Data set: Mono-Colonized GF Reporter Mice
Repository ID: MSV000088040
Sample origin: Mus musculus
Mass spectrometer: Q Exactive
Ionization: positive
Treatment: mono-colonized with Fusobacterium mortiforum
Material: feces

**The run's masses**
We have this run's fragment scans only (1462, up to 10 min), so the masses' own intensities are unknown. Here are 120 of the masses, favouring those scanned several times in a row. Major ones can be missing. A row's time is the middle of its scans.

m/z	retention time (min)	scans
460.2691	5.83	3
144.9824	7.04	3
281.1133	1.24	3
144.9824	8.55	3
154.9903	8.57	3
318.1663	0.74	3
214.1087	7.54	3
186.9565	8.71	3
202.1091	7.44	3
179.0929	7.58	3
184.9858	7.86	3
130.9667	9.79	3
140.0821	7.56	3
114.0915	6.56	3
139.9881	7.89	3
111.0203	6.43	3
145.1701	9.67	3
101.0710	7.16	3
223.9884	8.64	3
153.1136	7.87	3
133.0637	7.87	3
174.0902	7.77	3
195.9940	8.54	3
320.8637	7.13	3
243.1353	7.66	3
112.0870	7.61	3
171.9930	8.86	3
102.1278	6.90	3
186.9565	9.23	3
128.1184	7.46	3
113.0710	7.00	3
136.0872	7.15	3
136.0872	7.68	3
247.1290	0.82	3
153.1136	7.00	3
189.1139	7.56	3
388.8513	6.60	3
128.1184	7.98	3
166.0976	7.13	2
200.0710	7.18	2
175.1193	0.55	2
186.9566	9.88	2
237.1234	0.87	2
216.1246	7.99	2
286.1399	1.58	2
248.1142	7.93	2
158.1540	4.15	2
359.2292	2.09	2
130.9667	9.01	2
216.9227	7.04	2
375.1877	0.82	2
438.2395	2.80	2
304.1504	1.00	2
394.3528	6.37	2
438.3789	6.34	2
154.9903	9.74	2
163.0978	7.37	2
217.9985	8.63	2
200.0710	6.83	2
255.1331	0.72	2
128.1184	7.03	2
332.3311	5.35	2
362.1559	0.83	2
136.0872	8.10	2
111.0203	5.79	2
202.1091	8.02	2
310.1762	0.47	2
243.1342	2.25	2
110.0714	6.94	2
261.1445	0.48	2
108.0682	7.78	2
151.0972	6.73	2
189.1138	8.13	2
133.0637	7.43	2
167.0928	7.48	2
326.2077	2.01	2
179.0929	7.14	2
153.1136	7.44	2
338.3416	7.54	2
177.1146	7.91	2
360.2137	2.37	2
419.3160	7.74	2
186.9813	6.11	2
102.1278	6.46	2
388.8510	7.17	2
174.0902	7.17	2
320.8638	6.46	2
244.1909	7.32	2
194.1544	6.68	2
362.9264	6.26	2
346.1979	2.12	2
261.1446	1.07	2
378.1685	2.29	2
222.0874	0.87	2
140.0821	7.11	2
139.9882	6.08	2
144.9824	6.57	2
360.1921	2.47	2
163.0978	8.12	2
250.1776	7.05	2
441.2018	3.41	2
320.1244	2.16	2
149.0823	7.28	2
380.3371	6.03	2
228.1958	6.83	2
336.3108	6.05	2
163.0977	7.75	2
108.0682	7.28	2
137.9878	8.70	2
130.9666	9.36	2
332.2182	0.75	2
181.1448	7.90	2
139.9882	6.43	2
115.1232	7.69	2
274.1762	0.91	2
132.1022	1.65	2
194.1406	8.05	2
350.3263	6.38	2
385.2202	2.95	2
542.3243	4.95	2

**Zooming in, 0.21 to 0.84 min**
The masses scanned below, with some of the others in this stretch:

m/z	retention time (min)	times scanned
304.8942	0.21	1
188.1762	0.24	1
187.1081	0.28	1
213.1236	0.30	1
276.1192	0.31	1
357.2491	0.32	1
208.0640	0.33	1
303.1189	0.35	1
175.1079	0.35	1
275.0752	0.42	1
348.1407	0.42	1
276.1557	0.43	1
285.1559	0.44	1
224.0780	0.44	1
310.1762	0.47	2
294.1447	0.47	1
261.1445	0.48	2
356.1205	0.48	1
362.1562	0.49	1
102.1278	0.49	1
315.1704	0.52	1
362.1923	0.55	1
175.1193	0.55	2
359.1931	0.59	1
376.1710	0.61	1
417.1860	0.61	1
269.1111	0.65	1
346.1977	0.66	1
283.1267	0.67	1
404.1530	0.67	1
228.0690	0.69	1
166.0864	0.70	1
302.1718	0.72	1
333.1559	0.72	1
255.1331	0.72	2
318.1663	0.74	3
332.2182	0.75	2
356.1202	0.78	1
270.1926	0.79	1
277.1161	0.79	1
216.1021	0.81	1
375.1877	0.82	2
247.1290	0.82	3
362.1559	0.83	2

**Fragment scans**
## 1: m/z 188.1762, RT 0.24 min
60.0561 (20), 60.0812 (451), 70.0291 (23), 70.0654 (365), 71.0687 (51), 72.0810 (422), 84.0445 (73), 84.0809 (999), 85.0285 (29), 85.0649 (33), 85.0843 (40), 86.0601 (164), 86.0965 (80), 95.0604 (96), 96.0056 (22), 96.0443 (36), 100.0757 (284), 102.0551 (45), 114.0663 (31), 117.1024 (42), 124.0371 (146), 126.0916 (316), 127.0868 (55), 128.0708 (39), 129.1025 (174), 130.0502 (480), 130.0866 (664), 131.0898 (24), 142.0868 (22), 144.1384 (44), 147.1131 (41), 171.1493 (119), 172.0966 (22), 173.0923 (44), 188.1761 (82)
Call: Composition C9H22N3O+; not identified further.
Annotated peaks: 60.0812 C3H10N+ (loss of C6H12N2O); 70.0654 C4H8N+ (loss of C5H14N2O); 72.0810 C4H10N+ (loss of C5H12N2O); 84.0445 C4H6NO+; 84.0809 C5H10N+ (loss of C4H12N2O); 86.0601 C4H8NO+ (loss of C5H14N2); 86.0965 C5H12N+ (loss of C4H10N2O); 95.0604 C5H7N2+; 100.0757 C5H10NO+ (loss of C4H12N2); 117.1024 C5H13N2O+ (loss of C4H9N); 129.1025 C6H13N2O+ (loss of C3H9N); 144.1384 C8H18NO+ (loss of CH4N2); 171.1493 C9H19N2O+ (loss of NH3); 188.1761 C9H22N3O+ (precursor)
Candidates, with the chance of each: N1-Acetylspermidine, CC(=O)NCCCNCCCCN as [M+H]+: 0.15; C[N+](C)(C)CC(=O)NCCCCN as [M]+ (in silico): 0.11; something else: 0.74

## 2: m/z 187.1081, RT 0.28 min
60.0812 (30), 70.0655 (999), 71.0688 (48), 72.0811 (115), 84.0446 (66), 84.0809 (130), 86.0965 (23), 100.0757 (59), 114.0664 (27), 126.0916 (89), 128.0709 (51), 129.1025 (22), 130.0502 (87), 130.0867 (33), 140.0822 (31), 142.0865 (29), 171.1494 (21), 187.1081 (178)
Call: Ion C8H15N2O3+, likely [M+H]+ of C8H14N2O3; structure open. Class: Carboxylic acids and derivatives.
Annotated peaks: 70.0655 C4H8N+ (loss of C4H7NO3); 72.0811 C4H10N+ (loss of C4H5NO3); 84.0446 C4H6NO+ (loss of C4H9NO2); 84.0809 C5H10N+ (loss of C3H5NO3); 100.0757 C5H10NO+ (loss of C3H5NO2); 126.0916 C7H12NO+ (loss of CH3NO2); 128.0709 C6H10NO2+ (loss of C2H5NO); 130.0502 C5H8NO3+ (loss of C3H7N); 187.1081 C8H15N2O3+ (precursor)
Candidates for C8H14N2O3 [M+H]+, with the chance of each: H-pro-ala-oh, CC(NC(=O)C1CCCN1)C(=O)O: 0.38; something else: 0.62

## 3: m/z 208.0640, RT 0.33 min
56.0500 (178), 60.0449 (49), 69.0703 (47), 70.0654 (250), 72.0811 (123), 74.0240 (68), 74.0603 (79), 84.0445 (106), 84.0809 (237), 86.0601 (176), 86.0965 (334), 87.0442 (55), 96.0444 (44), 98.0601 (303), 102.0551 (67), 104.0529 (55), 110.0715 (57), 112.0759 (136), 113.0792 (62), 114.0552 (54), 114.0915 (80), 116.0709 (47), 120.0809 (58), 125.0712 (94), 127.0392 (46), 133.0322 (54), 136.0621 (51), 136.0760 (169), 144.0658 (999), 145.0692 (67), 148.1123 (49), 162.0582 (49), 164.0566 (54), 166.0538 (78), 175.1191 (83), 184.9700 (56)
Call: Ion C7H14NO4S+, likely [M+H]+ of C7H13NO4S; structure open. Class: Carboxylic acids and derivatives.
Annotated peaks: 56.0500 C3H6N+ (loss of C4H8O4S); 60.0449 C2H6NO+ (loss of C5H8O3S); 69.0703 C5H9+ (loss of C2H5NO4S); 70.0654 C4H8N+ (loss of C3H6O4S); 72.0811 C4H10N+ (loss of C3H4O4S); 74.0240 C2H4NO2+ (loss of C5H10O2S); 74.0603 C3H8NO+ (loss of C4H6O3S); 84.0445 C4H6NO+ (loss of C3H8O3S); 84.0809 C5H10N+ (loss of C2H4O4S); 86.0601 C4H8NO+ (loss of C3H6O3S); 86.0965 C5H12N+ (loss of C2H2O4S); 87.0442 C4H7O2+ (loss of C3H7NO2S); 96.0444 C5H6NO+; 98.0601 C5H8NO+ (loss of C2H6O3S); 102.0551 C4H8NO2+ (loss of C3H6O2S); 104.0529 C4H10NS+ (loss of C3H4O4); 112.0759 C6H10NO+ (loss of CH4O3S); 114.0552 C5H8NO2+ (loss of C2H6O2S); 114.0915 C6H12NO+ (loss of CH2O3S); 116.0709 C5H10NO2+ (loss of C2H4O2S); 127.0392 C6H7O3+; 133.0322 C5H9O2S+ (loss of C2H5NO2); 144.0658 C6H10NO3+ (loss of CH4OS); 162.0582 C6H12NO2S+ (loss of CH2O2); 166.0538 C5H12NO3S+ (loss of C2H2O)
Candidates for C7H13NO4S [M+H]+, with the chance of each: N-Acetylmethionine sulfoxide, CC(=O)NC(CCS(C)=O)C(=O)O: 0.16; something else: 0.84

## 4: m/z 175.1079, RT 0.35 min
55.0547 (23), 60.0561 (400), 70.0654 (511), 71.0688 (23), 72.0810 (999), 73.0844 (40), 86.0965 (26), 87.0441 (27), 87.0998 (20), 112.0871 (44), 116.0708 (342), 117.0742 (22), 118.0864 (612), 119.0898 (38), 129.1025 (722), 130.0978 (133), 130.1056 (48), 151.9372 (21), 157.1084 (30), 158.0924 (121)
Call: Formula C7H14N2O3, ion [M+H]+. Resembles Gly-Val (CC(C)C(NC(=O)CN)C(=O)O) but not peak for peak; possibly an isomer. (Carboxylic acids and derivatives).
Annotated peaks: 55.0547 C4H7+ (loss of C3H8N2O3); 70.0654 C4H8N+ (loss of C3H7NO3); 72.0810 C4H10N+ (loss of C3H5NO3); 86.0965 C5H12N+ (loss of C2H3NO3); 87.0441 C4H7O2+ (loss of C3H8N2O); 116.0708 C5H10NO2+ (loss of C2H5NO); 118.0864 C5H12NO2+ (loss of C2H3NO); 129.1025 C6H13N2O+ (loss of CH2O2)

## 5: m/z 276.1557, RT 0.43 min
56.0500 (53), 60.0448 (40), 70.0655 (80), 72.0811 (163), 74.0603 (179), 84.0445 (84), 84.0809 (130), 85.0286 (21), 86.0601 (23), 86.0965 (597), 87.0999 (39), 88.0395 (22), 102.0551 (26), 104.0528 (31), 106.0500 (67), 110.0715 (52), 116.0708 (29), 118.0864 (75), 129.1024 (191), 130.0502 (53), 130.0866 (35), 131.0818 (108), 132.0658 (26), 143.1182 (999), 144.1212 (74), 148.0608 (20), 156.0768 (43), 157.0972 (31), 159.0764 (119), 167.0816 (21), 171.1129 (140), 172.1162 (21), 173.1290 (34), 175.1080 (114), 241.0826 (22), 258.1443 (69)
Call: Ion C11H22N3O5+, likely [M+H]+ of C11H21N3O5; structure open. Class: Polypeptides.
Annotated peaks: 56.0500 C3H6N+; 70.0655 C4H8N+; 72.0811 C4H10N+; 74.0603 C3H8NO+; 84.0445 C4H6NO+ (loss of C7H16N2O4); 84.0809 C5H10N+ (loss of C6H12N2O5); 86.0965 C5H12N+ (loss of C6H10N2O5); 106.0500 C3H8NO3+ (loss of C8H14N2O2); 110.0715 C5H8N3+ (loss of C6H14O5); 118.0864 C5H12NO2+ (loss of C6H10N2O3); 129.1024 C6H13N2O+ (loss of C5H9NO4); 130.0502 C5H8NO3+ (loss of C6H14N2O2); 131.0818 C5H11N2O2+ (loss of C6H11NO3); 143.1182 C7H15N2O+ (loss of C4H7NO4); 156.0768 C6H10N3O2+ (loss of C5H12O3); 159.0764 C6H11N2O3+ (loss of C5H11NO2); 171.1129 C8H15N2O2+ (loss of C3H7NO3); 175.1080 C7H15N2O3+ (loss of C4H7NO2); 258.1443 C11H20N3O4+ (loss of H2O)
Candidates for C11H21N3O5 [M+H]+, with the chance of each: Gly-Leu-Ser, CC(C)CC(NC(=O)CN)C(=O)NC(CO)C(=O)O: 0.15; something else: 0.85

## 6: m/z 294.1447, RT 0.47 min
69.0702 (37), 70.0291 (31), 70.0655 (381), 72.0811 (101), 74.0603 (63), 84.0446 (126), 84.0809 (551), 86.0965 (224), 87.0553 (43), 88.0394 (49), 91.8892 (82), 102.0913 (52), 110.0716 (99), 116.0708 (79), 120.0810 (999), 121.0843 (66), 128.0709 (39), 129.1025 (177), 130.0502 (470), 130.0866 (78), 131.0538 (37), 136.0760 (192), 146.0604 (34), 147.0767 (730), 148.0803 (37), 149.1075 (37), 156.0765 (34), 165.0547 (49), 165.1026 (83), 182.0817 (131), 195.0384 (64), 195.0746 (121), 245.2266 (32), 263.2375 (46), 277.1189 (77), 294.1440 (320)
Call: Phe-Gln, NC(=O)CCC(NC(=O)C(N)Cc1ccccc1)C(=O)O or a close isomer (C14H19N3O4, [M+H]+). Class: Carboxylic acids and derivatives.
Annotated peaks: 70.0655 C4H8N+; 72.0811 C4H10N+; 74.0603 C3H8NO+; 84.0446 C4H6NO+; 84.0809 C5H10N+; 86.0965 C5H12N+; 87.0553 C3H7N2O+; 88.0394 C3H6NO2+; 102.0913 C5H12NO+ (loss of C9H8N2O3); 110.0716 C5H8N3+ (loss of C9H12O4); 116.0708 C5H10NO2+ (loss of C9H10N2O2); 120.0810 C8H10N+ (loss of C6H10N2O4); 129.1025 C6H13N2O+ (loss of C8H7NO3); 130.0502 C5H8NO3+ (loss of C9H12N2O); 130.0866 C6H12NO2+ (loss of C8H8N2O2); 136.0760 C8H10NO+ (loss of C6H10N2O3); 147.0767 C5H11N2O3+ (loss of C9H9NO); 165.0547 C9H9O3+ (loss of C5H11N3O); 165.1026 C9H13N2O+ (loss of C5H7NO3); 182.0817 C9H12NO3+ (loss of C5H8N2O); 277.1189 C14H17N2O4+ (loss of NH3); 294.1440 C14H20N3O4+ (precursor)

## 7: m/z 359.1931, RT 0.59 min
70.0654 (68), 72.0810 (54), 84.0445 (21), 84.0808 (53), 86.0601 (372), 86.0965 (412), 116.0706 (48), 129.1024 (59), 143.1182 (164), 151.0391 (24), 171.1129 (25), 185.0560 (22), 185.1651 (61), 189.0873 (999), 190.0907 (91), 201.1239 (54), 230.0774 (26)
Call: Ion C15H27N4O6+, likely [M+H]+ of C15H26N4O6; structure open. Class: Carboxylic acids and derivatives.
Annotated peaks: 70.0654 C4H8N+; 72.0810 C4H10N+; 84.0808 C5H10N+; 86.0601 C4H8NO+; 86.0965 C5H12N+; 116.0706 C5H10NO2+; 129.1024 C6H13N2O+; 143.1182 C7H15N2O+; 185.1651 C10H21N2O+ (loss of C5H6N2O5); 189.0873 C7H13N2O4+ (loss of C8H14N2O2); 201.1239 C9H17N2O3+ (loss of C6H10N2O3)
Candidates for C15H26N4O6 [M+H]+, with the chance of each: CC(C)CC(NC(=O)CN)C(=O)N1CC(O)CC1C(=O)NCC(=O)O (in silico): 0.10; CCC(C)C(NC(=O)CN)C(=O)N1CC(O)CC1C(=O)NCC(=O)O (in silico): 0.04; something else: 0.86

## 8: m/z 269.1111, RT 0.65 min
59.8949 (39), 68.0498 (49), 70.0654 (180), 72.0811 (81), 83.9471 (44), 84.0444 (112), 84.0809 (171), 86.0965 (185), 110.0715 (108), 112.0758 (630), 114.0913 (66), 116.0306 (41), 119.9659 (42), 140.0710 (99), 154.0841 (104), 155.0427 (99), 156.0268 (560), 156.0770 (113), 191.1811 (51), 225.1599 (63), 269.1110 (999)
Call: Ion C10H18N2NaO5+, likely [M+Na]+ of C10H18N2O5; structure open. Class: Carboxylic acids and derivatives. This ion alone may not settle the call.
Annotated peaks: 68.0498 C4H6N+; 70.0654 C4H8N+ (loss of C6H10NNaO5); 72.0811 C4H10N+ (loss of C6H8NNaO5); 84.0444 C4H6NO+ (loss of C6H12NNaO4); 84.0809 C5H10N+ (loss of C5H8NNaO5); 86.0965 C5H12N+ (loss of C5H6NNaO5); 112.0758 C6H10NO+ (loss of C4H8NNaO4); 114.0913 C6H12NO+ (loss of C4H6NNaO4); 140.0710 C7H10NO2+ (loss of C3H8NNaO3); 154.0841 C6H13NNaO2+ (loss of C4H5NO3); 155.0427 C4H8N2NaO3+ (loss of C6H10O2); 156.0268 C4H7NNaO4+ (loss of C6H11NO); 269.1110 C10H18N2NaO5+ (precursor)

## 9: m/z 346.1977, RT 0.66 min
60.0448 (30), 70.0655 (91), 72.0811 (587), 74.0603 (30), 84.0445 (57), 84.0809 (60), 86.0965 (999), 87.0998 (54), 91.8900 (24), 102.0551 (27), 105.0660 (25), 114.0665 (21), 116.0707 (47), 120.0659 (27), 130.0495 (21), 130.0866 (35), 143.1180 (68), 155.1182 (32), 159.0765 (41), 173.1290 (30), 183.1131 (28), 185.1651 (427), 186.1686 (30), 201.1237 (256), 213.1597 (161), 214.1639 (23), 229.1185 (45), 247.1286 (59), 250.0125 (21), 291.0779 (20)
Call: Ion C15H28N3O6+, likely [M+H]+ of C15H27N3O6; structure open. Class: Polypeptides.
Annotated peaks: 70.0655 C4H8N+; 72.0811 C4H10N+; 84.0445 C4H6NO+; 84.0809 C5H10N+; 86.0965 C5H12N+; 116.0707 C5H10NO2+; 143.1180 C7H15N2O+; 159.0765 C6H11N2O3+ (loss of C9H17NO3); 185.1651 C10H21N2O+ (loss of C5H7NO5); 201.1237 C9H17N2O3+ (loss of C6H11NO3); 213.1597 C11H21N2O2+ (loss of C4H7NO4); 229.1185 C10H17N2O4+ (loss of C5H11NO2); 247.1286 C10H19N2O5+ (loss of C5H9NO)
Candidates for C15H27N3O6 [M+H]+, with the chance of each: Val-Leu-Asp, CC(C)CC(NC(=O)C(N)C(C)C)C(=O)NC(CC(=O)O)C(=O)O: 0.11; Val-Ile-Asp, CCC(C)C(NC(=O)C(N)C(C)C)C(=O)NC(CC(=O)O)C(=O)O: 0.05; Leu-Val-Asp, CC(C)CC(N)C(=O)NC(C(=O)NC(CC(=O)O)C(=O)O)C(C)C: 0.03; something else: 0.81

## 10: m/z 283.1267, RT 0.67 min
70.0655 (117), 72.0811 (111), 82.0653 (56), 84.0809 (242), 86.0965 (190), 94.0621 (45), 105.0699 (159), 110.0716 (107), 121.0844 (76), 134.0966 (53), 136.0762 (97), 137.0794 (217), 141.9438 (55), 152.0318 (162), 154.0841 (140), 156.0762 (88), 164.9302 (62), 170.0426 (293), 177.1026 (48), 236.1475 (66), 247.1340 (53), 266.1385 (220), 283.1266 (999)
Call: Ion C11H20N2NaO5+, likely [M+Na]+ of C11H20N2O5; structure open. Class: Carboxylic acids and derivatives. This ion alone may not settle the call.
Annotated peaks: 70.0655 C4H8N+; 72.0811 C4H10N+; 82.0653 C5H8N+; 84.0809 C5H10N+ (loss of C6H10NNaO5); 86.0965 C5H12N+ (loss of C6H8NNaO5); 94.0621 C4H9NNa+ (loss of C7H11NO5); 105.0699 C8H9+; 134.0966 C9H12N+; 136.0762 C8H10NO+; 152.0318 C5H7NNaO3+ (loss of C6H13NO2); 154.0841 C6H13NNaO2+ (loss of C5H7NO3); 170.0426 C5H9NNaO4+ (loss of C6H11NO); 177.1026 C10H13N2O+; 283.1266 C11H20N2NaO5+ (precursor)

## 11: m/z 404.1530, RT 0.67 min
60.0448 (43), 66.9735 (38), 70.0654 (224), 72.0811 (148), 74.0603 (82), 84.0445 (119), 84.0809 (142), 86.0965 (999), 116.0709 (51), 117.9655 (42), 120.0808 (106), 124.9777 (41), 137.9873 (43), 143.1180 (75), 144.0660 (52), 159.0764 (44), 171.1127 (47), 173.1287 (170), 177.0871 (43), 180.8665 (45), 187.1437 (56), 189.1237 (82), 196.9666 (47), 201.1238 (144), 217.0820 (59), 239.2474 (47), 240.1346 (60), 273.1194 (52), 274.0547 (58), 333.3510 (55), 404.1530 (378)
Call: Tentatively CC(C)(COC1OC(CO)C(O)C(O)C1O)C(O)C(=O)NCCC(=O)O or a related isomer (C15H27NO10, [M+Na]+). Class: Fatty Acyls. This ion alone may not settle the call.
Annotated peaks: 60.0448 C2H6NO+; 70.0654 C4H8N+; 72.0811 C4H10N+; 74.0603 C3H8NO+; 84.0445 C4H6NO+; 84.0809 C5H10N+; 86.0965 C5H12N+; 116.0709 C5H10NO2+; 120.0808 C8H10N+; 144.0660 C6H10NO3+; 273.1194 C9H21O9+ (loss of C6H6NNaO); 274.0547 C8H13NNaO8+ (loss of C7H14O2); 404.1530 C15H27NNaO10+ (precursor)

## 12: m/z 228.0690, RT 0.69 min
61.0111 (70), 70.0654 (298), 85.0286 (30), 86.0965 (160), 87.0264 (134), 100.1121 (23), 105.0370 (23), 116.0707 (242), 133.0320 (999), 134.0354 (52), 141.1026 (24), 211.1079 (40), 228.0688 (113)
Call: Best ion formula, uncertain: C10H14NO3S+. This ion alone may not settle the call.
Annotated peaks: 61.0111 C2H5S+ (loss of C8H9NO3); 70.0654 C4H8N+ (loss of C6H6O3S); 87.0264 C4H7S+ (loss of C6H7NO3); 116.0707 C5H10NO2+ (loss of C5H4OS); 133.0320 C5H9O2S+ (loss of C5H5NO); 228.0688 C10H14NO3S+ (precursor)

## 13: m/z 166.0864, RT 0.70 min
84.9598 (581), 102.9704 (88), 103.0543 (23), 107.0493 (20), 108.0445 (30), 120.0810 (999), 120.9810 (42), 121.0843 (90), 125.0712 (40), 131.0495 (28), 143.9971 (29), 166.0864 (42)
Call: Likely Phenylalanine, NC(Cc1ccccc1)C(=O)O (C9H11NO2, [M+H]+). Class: Carboxylic acids and derivatives.
Annotated peaks: 120.0810 C8H10N+ phenylalanine immonium; 166.0864 C9H12NO2+ (precursor)
Candidates for C9H11NO2 [M+H]+, with the chance of each: Phenylalanine, NC(Cc1ccccc1)C(=O)O: 0.88; something else: 0.12

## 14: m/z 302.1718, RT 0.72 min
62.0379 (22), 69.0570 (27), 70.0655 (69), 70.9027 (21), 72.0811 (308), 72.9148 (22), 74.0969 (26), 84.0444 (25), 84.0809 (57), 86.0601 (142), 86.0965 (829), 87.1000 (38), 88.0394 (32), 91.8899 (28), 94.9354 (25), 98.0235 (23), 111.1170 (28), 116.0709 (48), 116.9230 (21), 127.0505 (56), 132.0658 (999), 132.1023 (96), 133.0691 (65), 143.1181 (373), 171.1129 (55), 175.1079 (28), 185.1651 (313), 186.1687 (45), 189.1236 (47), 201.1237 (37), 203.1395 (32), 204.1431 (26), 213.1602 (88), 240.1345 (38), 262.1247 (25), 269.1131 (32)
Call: Ion C13H24N3O5+, likely [M+H]+ of C13H23N3O5; structure open. Class: Carboxylic acids and derivatives.
Annotated peaks: 70.0655 C4H8N+; 72.0811 C4H10N+; 84.0809 C5H10N+; 86.0601 C4H8NO+; 86.0965 C5H12N+; 116.0709 C5H10NO2+ (loss of C8H14N2O3); 127.0505 C5H7N2O2+ (loss of C8H17NO3); 132.0658 C5H10NO3+ (loss of C8H14N2O2); 132.1023 C6H14NO2+ (loss of C7H10N2O3); 143.1181 C7H15N2O+ (loss of C6H9NO4); 171.1129 C8H15N2O2+ (loss of C5H9NO3); 185.1651 C10H21N2O+ (loss of C3H3NO4); 189.1236 C8H17N2O3+ (loss of C5H7NO2); 213.1602 C11H21N2O2+ (loss of C2H3NO3)
Candidates for C13H23N3O5 [M+H]+, with the chance of each: CCC(C)C(NC(=O)CN)C(=O)N1CC(O)CC1C(=O)O (in silico): 0.15; CC(C)CC(NC(=O)CN)C(=O)N1CC(O)CC1C(=O)O: 0.13; something else: 0.72

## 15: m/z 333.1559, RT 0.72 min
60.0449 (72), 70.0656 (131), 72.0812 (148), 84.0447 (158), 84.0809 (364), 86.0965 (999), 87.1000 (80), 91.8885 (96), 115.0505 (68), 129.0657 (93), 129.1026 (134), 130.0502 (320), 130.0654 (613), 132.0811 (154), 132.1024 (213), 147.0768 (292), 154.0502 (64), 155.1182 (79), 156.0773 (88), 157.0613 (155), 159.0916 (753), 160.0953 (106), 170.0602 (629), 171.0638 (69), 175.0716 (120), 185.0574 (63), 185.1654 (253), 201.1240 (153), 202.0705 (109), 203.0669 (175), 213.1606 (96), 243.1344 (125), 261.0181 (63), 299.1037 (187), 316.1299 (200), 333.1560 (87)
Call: Tentatively tryptophylglutamine, NC(=O)CCC(NC(=O)C(N)Cc1c[nH]c2ccccc12)C(=O)O or a related isomer (C16H20N4O4, [M+H]+). Class: Carboxylic acids and derivatives.
Annotated peaks: 60.0449 C2H6NO+; 70.0656 C4H8N+; 72.0812 C4H10N+; 84.0447 C4H6NO+; 84.0809 C5H10N+; 86.0965 C5H12N+; 115.0505 C4H7N2O2+; 129.0657 C5H9N2O2+; 129.1026 C6H13N2O+; 130.0502 C5H8NO3+; 130.0654 C9H8N+; 132.0811 C9H10N+; 132.1024 C6H14NO2+; 147.0768 C5H11N2O3+ (loss of C11H10N2O); 154.0502 C7H8NO3+ (loss of C9H13N3O); 155.1182 C8H15N2O+ (loss of C8H6N2O3); 156.0773 C6H10N3O2+ (loss of C10H11NO2); 157.0613 C6H9N2O3+ (loss of C10H12N2O); 159.0916 C10H11N2+ (loss of C6H10N2O4); 170.0602 C11H8NO+ (loss of C5H13N3O3); 175.0716 C6H11N2O4+ (loss of C10H10N2); 201.1240 C9H17N2O3+ (loss of C7H4N2O); 202.0705 C6H10N4O4+•; 316.1299 C16H18N3O4+ (loss of NH3); 333.1560 C16H21N4O4+ (precursor)

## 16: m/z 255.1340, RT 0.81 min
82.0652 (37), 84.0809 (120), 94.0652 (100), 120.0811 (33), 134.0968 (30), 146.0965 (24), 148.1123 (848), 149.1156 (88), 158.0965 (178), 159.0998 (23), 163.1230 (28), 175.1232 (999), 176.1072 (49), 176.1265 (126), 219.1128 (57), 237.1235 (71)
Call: Tentatively pyrraline, NC(CCCCn1c(C=O)ccc1CO)C(=O)O (C12H18N2O4, [M+H]+). Class: Carboxylic acids and derivatives.
Annotated peaks: 84.0809 C5H10N+ (loss of C7H9NO4); 94.0652 C6H8N+ (loss of C6H11NO4); 148.1123 C10H14N+ (loss of C2H5NO4); 158.0965 C11H12N+; 175.1232 C11H15N2+ (loss of CH4O4); 176.1072 C11H14NO+ (loss of CH5NO3); 219.1128 C12H15N2O2+ (loss of 2 H2O); 237.1235 C12H17N2O3+ (loss of H2O)
Candidates for C12H18N2O4 [M+H]+, with the chance of each: pyrraline, NC(CCCCn1c(C=O)ccc1CO)C(=O)O: 0.70; NC(CCCCc1cc(CO)[nH]c1C=O)C(=O)O: 0.04; something else: 0.26

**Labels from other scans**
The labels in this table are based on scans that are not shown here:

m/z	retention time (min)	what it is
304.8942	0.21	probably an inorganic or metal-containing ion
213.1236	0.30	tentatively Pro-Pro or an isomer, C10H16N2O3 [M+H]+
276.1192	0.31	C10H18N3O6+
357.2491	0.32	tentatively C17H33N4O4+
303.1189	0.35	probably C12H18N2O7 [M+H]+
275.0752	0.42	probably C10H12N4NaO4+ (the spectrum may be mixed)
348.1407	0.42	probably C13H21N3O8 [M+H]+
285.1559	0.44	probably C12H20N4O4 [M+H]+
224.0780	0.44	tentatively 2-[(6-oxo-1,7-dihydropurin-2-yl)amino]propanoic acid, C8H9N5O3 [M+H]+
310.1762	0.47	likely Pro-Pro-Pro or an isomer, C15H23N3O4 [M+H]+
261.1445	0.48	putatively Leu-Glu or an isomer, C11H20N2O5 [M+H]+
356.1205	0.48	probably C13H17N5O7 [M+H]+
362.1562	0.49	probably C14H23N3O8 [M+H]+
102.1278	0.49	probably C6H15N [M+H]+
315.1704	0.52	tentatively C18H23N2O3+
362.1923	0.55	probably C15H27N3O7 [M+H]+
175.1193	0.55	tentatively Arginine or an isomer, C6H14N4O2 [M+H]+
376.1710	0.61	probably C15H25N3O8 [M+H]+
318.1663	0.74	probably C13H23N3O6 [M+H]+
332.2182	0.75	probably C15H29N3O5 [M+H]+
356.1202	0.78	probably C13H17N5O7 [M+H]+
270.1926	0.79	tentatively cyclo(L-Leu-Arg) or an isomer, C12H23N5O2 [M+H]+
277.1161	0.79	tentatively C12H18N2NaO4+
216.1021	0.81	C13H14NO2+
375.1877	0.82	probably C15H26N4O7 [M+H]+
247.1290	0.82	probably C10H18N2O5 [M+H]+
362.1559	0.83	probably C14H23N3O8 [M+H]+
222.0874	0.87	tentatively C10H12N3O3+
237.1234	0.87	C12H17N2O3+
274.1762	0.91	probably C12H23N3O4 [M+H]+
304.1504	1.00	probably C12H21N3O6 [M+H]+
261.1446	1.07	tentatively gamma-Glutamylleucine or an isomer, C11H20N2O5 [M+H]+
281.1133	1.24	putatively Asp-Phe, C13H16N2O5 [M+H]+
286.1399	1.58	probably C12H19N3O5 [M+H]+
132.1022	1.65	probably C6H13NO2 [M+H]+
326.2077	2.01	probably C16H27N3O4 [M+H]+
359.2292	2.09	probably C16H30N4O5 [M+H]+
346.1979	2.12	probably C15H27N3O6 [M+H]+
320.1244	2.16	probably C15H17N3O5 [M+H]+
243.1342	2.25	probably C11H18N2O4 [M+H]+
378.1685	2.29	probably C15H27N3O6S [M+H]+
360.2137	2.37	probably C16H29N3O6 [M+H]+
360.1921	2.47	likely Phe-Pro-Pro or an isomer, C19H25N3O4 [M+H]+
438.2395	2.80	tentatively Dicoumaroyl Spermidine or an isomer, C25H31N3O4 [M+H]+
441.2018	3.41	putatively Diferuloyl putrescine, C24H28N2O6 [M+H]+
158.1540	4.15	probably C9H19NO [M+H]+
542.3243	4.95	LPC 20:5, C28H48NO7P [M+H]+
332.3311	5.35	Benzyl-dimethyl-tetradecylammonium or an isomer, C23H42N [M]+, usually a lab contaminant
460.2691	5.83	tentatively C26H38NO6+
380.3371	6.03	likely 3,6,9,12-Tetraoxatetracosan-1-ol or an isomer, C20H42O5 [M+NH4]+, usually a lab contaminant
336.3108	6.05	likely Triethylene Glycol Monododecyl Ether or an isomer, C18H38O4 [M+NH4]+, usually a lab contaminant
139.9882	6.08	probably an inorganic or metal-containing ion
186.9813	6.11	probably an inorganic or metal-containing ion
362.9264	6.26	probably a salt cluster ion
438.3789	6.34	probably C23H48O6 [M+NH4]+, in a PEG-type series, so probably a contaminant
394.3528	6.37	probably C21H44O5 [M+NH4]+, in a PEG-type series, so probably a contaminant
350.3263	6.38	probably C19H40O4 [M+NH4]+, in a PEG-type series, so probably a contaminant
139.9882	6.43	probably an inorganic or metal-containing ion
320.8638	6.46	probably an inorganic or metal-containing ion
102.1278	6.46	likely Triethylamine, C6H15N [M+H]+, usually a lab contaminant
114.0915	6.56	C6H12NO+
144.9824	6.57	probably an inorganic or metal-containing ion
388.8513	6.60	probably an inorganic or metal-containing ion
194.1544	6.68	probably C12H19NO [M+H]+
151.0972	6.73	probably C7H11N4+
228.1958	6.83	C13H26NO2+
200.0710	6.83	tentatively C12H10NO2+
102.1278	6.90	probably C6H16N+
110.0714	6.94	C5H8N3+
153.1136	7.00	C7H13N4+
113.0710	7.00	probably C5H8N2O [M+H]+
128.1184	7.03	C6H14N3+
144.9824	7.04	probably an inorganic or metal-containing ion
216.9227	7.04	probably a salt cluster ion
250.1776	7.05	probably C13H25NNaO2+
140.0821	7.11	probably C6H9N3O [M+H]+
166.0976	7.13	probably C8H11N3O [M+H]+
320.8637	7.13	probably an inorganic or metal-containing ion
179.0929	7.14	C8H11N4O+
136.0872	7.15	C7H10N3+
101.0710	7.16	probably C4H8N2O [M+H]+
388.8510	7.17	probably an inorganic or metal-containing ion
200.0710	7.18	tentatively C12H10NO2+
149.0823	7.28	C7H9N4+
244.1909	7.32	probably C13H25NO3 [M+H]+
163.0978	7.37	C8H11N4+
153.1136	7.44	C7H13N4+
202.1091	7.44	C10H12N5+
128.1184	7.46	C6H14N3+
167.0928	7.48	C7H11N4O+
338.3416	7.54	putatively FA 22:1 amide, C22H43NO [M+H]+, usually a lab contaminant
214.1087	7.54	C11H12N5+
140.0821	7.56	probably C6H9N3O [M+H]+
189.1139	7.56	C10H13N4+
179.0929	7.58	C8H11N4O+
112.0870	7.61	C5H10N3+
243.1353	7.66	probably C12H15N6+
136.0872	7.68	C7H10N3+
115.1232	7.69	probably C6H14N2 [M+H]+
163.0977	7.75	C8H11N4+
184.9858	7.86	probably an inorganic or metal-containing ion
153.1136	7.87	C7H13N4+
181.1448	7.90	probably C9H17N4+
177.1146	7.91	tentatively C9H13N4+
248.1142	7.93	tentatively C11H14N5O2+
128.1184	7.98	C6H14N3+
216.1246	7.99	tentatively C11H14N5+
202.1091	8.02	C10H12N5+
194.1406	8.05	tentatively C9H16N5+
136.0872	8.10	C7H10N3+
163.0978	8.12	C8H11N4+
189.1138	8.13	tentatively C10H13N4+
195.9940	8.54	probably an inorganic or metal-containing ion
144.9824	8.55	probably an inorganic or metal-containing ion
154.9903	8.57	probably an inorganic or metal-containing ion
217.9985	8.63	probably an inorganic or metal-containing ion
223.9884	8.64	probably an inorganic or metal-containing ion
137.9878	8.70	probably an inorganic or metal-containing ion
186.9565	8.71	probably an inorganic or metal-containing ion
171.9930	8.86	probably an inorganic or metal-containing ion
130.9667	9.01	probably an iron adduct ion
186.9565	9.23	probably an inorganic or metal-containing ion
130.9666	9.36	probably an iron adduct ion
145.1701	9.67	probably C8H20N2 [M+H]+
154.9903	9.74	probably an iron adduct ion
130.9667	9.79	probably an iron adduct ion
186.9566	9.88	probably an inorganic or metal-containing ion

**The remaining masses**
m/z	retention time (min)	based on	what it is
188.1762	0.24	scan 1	C9H22N3O+
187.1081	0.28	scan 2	probably C8H14N2O3 [M+H]+
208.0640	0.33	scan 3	probably C7H13NO4S [M+H]+
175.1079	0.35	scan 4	tentatively Gly-Val or an isomer, C7H14N2O3 [M+H]+
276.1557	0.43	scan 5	probably C11H21N3O5 [M+H]+
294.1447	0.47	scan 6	Phe-Gln or an isomer, C14H19N3O4 [M+H]+
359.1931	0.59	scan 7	probably C15H26N4O6 [M+H]+
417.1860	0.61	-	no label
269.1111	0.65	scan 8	probably C10H18N2O5 [M+Na]+
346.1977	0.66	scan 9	probably C15H27N3O6 [M+H]+
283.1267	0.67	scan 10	probably C11H20N2O5 [M+Na]+
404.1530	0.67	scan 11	tentatively CC(C)(COC1OC(CO)C(O)C(O)C1O)C(O)C(=O)NCCC(=O)O or an isomer, C15H27NO10 [M+Na]+
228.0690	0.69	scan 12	tentatively C10H14NO3S+
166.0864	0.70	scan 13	likely Phenylalanine, C9H11NO2 [M+H]+
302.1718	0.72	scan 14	probably C13H23N3O5 [M+H]+
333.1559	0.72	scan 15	tentatively tryptophylglutamine or an isomer, C16H20N4O4 [M+H]+
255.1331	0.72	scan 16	tentatively pyrraline, C12H18N2O4 [M+H]+
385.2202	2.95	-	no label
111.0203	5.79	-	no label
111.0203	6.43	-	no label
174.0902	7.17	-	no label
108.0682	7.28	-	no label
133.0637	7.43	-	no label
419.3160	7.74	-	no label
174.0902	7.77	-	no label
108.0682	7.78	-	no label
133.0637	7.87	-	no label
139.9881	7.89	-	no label